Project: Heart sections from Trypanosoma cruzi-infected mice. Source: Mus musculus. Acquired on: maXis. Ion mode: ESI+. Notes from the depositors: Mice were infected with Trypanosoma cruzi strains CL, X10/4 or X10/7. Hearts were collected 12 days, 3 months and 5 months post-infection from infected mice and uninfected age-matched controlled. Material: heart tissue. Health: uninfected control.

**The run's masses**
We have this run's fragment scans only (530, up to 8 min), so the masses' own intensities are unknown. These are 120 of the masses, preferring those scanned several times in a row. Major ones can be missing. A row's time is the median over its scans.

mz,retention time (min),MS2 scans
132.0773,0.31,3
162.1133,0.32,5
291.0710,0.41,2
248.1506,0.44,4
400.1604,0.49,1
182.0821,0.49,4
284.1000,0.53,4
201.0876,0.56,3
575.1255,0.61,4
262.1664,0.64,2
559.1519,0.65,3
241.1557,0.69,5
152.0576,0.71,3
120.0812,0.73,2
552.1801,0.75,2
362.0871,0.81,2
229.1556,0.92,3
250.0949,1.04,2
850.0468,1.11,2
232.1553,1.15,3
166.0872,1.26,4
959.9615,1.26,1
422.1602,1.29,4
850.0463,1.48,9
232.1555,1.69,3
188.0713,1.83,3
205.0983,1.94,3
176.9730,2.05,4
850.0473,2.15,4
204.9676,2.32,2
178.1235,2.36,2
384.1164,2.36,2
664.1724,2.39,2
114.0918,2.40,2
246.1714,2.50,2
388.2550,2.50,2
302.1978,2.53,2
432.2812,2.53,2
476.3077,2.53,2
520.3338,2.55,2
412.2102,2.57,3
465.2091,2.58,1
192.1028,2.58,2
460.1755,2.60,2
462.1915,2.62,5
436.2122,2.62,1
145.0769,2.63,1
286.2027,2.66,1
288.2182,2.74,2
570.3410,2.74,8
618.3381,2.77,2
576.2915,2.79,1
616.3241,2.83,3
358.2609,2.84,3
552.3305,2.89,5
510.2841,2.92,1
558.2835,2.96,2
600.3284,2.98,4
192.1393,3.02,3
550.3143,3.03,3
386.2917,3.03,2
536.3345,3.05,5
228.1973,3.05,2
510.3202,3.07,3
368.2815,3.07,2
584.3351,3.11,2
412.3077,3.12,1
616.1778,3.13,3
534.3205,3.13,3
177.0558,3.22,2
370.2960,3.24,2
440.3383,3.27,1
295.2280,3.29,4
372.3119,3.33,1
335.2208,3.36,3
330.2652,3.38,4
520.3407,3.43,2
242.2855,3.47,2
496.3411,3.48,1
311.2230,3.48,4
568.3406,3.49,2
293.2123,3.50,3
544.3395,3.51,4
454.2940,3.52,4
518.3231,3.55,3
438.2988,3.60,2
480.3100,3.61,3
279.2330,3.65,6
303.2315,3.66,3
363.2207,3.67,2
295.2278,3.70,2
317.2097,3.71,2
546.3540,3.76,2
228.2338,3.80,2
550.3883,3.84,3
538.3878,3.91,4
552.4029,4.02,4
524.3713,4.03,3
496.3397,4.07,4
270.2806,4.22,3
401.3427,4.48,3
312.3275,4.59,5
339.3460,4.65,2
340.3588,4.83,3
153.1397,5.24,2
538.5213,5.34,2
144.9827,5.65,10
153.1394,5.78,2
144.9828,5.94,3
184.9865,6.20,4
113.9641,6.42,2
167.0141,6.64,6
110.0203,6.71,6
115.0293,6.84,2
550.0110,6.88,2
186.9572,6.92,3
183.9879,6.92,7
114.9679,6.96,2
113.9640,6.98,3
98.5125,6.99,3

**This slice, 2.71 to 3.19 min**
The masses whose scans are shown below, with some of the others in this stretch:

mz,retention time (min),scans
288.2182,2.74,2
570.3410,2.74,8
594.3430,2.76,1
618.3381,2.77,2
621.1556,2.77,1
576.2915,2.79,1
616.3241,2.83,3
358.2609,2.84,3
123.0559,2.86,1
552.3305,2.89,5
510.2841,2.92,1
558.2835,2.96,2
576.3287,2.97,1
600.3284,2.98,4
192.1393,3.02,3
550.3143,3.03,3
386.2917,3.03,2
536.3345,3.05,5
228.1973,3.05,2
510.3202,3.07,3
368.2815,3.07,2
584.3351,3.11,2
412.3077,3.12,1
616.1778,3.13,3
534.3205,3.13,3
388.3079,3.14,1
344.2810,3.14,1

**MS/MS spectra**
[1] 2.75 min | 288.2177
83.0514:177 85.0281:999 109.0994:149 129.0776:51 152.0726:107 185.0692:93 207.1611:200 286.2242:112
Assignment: The ion is C15H30NO4+. Class: Fatty Acyls.

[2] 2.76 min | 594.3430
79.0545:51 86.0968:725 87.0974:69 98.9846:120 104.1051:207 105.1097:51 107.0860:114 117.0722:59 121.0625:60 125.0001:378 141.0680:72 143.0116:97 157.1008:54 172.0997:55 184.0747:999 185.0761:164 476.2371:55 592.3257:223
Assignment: Fragment formulas: 125.0001 C2H6O4P+, 86.0968 C5H12N+. Ion formula probably C28H53NO10P+.

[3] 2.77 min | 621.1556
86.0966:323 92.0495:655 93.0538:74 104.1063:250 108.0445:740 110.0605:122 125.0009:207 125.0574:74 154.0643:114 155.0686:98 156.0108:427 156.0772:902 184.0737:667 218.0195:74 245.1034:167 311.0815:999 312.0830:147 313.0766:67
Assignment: Possibly a dimer of the ion at 311.0815. Small ions: 104.1063 C5H14NO+, 92.0495 C6H6N+, 86.0966 C5H12N+. Commonly read as 104.1063 (choline), though other structures fit.

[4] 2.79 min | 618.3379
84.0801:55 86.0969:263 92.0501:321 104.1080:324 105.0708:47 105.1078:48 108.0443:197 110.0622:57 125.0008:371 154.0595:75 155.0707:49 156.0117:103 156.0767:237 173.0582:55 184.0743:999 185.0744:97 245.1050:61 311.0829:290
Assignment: Tentatively the lipid PC 22:4;O2 (C30H52NO10P, [M+H]+).

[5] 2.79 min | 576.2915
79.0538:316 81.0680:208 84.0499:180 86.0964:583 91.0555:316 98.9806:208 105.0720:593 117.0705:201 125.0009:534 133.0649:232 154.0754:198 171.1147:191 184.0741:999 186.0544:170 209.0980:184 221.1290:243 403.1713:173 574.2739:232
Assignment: Small ions: 117.0705 C9H9+, 91.0555 C7H7+, 86.0964 C5H12N+. Commonly read as 91.0555 (benzyl or tropylium), though other structures fit.

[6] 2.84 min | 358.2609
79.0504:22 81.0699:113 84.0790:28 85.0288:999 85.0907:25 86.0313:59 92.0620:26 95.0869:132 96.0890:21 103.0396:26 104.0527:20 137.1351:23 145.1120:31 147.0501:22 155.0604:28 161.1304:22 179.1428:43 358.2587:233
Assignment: Lipid: CAR 12:1;O (C19H35NO5, [M+H]+).

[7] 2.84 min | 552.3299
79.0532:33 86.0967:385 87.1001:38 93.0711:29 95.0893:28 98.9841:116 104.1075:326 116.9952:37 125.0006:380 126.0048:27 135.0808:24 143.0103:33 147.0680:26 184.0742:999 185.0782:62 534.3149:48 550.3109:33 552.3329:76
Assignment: Tentatively the lipid PC 18:1;O (C26H50NO9P, [M+H]+).

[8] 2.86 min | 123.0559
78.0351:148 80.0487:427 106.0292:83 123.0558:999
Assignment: Neutral losses: NH3 to 106.0292, CH3NO to 78.0351. [M+H]+ of C6H6N2O, probably Nicotinamide, NC(=O)c1cccnc1.
Structure candidates for C6H6N2O [M+H]+, most likely first: Nicotinamide, NC(=O)c1cccnc1, p=0.87; other, p=0.13

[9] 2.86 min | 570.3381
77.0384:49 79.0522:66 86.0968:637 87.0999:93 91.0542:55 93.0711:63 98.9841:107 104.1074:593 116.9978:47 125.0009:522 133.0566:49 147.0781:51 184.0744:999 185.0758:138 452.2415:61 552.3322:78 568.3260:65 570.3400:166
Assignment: Small ions: 104.1074 C5H14NO+, 93.0711 C7H9+, 91.0542 C7H7+, 86.0968 C5H12N+. Commonly read as 104.1074 (choline), though other structures fit.

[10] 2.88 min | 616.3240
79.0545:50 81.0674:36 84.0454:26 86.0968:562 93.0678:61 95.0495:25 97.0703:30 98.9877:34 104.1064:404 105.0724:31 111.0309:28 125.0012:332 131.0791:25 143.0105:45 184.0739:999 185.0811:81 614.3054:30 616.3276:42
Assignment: Fragment formulas: 185.0811 C9H13O4+, 184.0739 C5H15NO4P+, 125.0012 C2H6O4P+, 104.1064 C5H14NO+, 86.0968 C5H12N+, 79.0545 C6H7+. Tentatively the lipid LPC 22:6;O3 (C30H50NO10P, [M+H]+).

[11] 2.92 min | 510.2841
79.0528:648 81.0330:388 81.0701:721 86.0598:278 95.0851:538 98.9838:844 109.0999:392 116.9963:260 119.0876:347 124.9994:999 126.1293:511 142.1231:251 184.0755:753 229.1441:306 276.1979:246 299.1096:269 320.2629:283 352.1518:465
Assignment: Small ions: 86.0598 C4H8NO+, 81.0701 C6H9+.

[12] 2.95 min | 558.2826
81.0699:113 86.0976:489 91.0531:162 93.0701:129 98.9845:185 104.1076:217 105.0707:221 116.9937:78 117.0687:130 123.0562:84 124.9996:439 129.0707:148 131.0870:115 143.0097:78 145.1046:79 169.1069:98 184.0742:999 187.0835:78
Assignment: Small ions: 129.0707 C10H9+, 105.0707 C8H9+, 104.1076 C5H14NO+, 93.0701 C7H9+, 86.0976 C5H12N+. Commonly read as 104.1076 (choline), though other structures fit.

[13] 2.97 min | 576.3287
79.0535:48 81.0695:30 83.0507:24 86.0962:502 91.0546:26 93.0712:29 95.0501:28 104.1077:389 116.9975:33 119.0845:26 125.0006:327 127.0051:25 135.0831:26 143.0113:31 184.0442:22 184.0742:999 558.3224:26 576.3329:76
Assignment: Ion C28H51NO9P+, likely [M+H]+ of C28H50NO9P; structure open.

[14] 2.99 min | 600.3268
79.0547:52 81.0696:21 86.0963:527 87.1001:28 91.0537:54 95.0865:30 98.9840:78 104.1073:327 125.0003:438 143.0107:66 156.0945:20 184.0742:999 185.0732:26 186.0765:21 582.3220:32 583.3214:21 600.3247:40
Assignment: Fragments: 184.0742 C5H15NO4P+, 125.0003 C2H6O4P+, 86.0963 C5H12N+. Ion C30H51NO9P+, likely [M+H]+ of C30H50NO9P; structure open. Class: Glycerophospholipids.

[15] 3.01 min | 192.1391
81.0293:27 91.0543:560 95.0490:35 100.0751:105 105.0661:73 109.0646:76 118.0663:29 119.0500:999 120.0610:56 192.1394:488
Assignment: C12H17NO, seen as [M+H]+; assigned to DEET, CCN(CC)C(=O)c1cccc(C)c1.
Structure candidates for C12H17NO [M+H]+, most likely first: DEET, CCN(CC)C(=O)c1cccc(C)c1, p=0.93; other, p=0.07

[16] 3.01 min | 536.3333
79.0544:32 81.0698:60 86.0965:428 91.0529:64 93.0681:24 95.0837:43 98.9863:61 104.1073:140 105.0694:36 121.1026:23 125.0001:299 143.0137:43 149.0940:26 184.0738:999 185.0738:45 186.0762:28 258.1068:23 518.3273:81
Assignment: Fragments: 184.0738 C5H15NO4P+, 86.0965 C5H12N+. Ion C26H51NO8P+, likely [M+H]+ of C26H50NO8P; structure open.

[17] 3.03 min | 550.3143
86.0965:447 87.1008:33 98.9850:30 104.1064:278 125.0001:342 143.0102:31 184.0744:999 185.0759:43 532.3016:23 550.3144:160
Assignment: Assigned product ions: 184.0744 C5H15NO4P+, 125.0001 C2H6O4P+, 104.1064 C5H14NO+, 86.0965 C5H12N+. The ion is C26H49NO9P+.

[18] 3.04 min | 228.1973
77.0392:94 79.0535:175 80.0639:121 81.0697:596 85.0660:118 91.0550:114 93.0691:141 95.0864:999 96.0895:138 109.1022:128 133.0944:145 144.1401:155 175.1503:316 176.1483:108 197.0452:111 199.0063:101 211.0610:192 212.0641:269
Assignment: Assigned ions: 109.1022 C8H13+, 95.0864 C7H11+, 93.0691 C7H9+, 85.0660 C5H9O+, 81.0697 C6H9+, 79.0535 C6H7+. The ion is C13H26NO2+.

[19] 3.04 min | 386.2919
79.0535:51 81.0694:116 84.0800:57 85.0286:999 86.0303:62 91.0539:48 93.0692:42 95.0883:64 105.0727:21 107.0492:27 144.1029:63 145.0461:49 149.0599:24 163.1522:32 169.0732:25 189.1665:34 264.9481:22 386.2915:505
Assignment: acylcarnitine; CAR 14:1;O; C21H39NO5; [M+H]+.

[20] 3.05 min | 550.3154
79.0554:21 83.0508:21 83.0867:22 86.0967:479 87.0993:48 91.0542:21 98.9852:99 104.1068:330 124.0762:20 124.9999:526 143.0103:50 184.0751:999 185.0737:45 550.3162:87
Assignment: Assigned product ions: 143.0103 C2H8O5P+, 124.9999 C2H6O4P+, 104.1068 C5H14NO+, 98.9852 H4O4P+, 86.0967 C5H12N+. The ion is C26H49NO9P+.

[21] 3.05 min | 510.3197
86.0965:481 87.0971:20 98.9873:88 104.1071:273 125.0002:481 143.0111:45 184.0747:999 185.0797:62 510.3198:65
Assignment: Tentatively the lipid LPC 16:1;O (C24H48NO8P, [M+H]+).

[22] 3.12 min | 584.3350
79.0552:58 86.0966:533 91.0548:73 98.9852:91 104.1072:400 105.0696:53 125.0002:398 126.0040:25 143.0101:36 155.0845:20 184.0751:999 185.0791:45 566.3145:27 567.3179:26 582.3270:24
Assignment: Tentatively the lipid LPC 22:6;O (C30H50NO8P, [M+H]+).

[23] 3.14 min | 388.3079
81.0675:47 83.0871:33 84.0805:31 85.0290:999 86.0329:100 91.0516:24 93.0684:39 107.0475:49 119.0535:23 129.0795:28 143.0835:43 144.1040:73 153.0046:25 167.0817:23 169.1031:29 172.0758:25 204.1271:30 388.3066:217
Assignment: Ion formula probably C21H42NO5+. This scan alone may not settle the call.

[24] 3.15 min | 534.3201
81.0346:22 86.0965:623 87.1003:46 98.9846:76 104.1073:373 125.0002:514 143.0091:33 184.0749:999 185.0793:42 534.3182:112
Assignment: Probably PC 18:2, C26H48NO8P, as [M+H]+.

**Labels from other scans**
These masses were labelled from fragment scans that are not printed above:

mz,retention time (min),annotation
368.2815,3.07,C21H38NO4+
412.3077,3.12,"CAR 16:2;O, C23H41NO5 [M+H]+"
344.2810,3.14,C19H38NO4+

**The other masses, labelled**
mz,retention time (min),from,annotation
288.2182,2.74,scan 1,C15H30NO4+
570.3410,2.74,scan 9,unlabelled
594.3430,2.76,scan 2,tentatively C28H53NO10P+
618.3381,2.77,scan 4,"tentatively PC 22:4;O2, C30H52NO10P [M+H]+"
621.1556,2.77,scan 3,unlabelled
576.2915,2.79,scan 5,unlabelled
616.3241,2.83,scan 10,"tentatively LPC 22:6;O3, C30H50NO10P [M+H]+"
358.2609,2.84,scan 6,"CAR 12:1;O, C19H35NO5 [M+H]+"
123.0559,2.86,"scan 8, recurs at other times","likely Nicotinamide, C6H6N2O [M+H]+ (perhaps background, or a peak's tail)"
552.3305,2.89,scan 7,"tentatively PC 18:1;O, C26H50NO9P [M+H]+"
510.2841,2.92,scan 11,unlabelled
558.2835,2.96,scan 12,unlabelled
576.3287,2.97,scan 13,probably C28H50NO9P [M+H]+
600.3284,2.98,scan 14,probably C30H50NO9P [M+H]+
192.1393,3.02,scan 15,"DEET, C12H17NO [M+H]+"
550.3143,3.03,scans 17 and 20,C26H49NO9P+
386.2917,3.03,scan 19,"CAR 14:1;O, C21H39NO5 [M+H]+"
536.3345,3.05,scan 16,probably C26H50NO8P [M+H]+
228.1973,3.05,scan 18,C13H26NO2+
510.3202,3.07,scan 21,"tentatively LPC 16:1;O, C24H48NO8P [M+H]+"
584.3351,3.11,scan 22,"tentatively LPC 22:6;O, C30H50NO8P [M+H]+"
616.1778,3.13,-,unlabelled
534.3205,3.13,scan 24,"likely PC 18:2, C26H48NO8P [M+H]+"
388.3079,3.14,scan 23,tentatively C21H42NO5+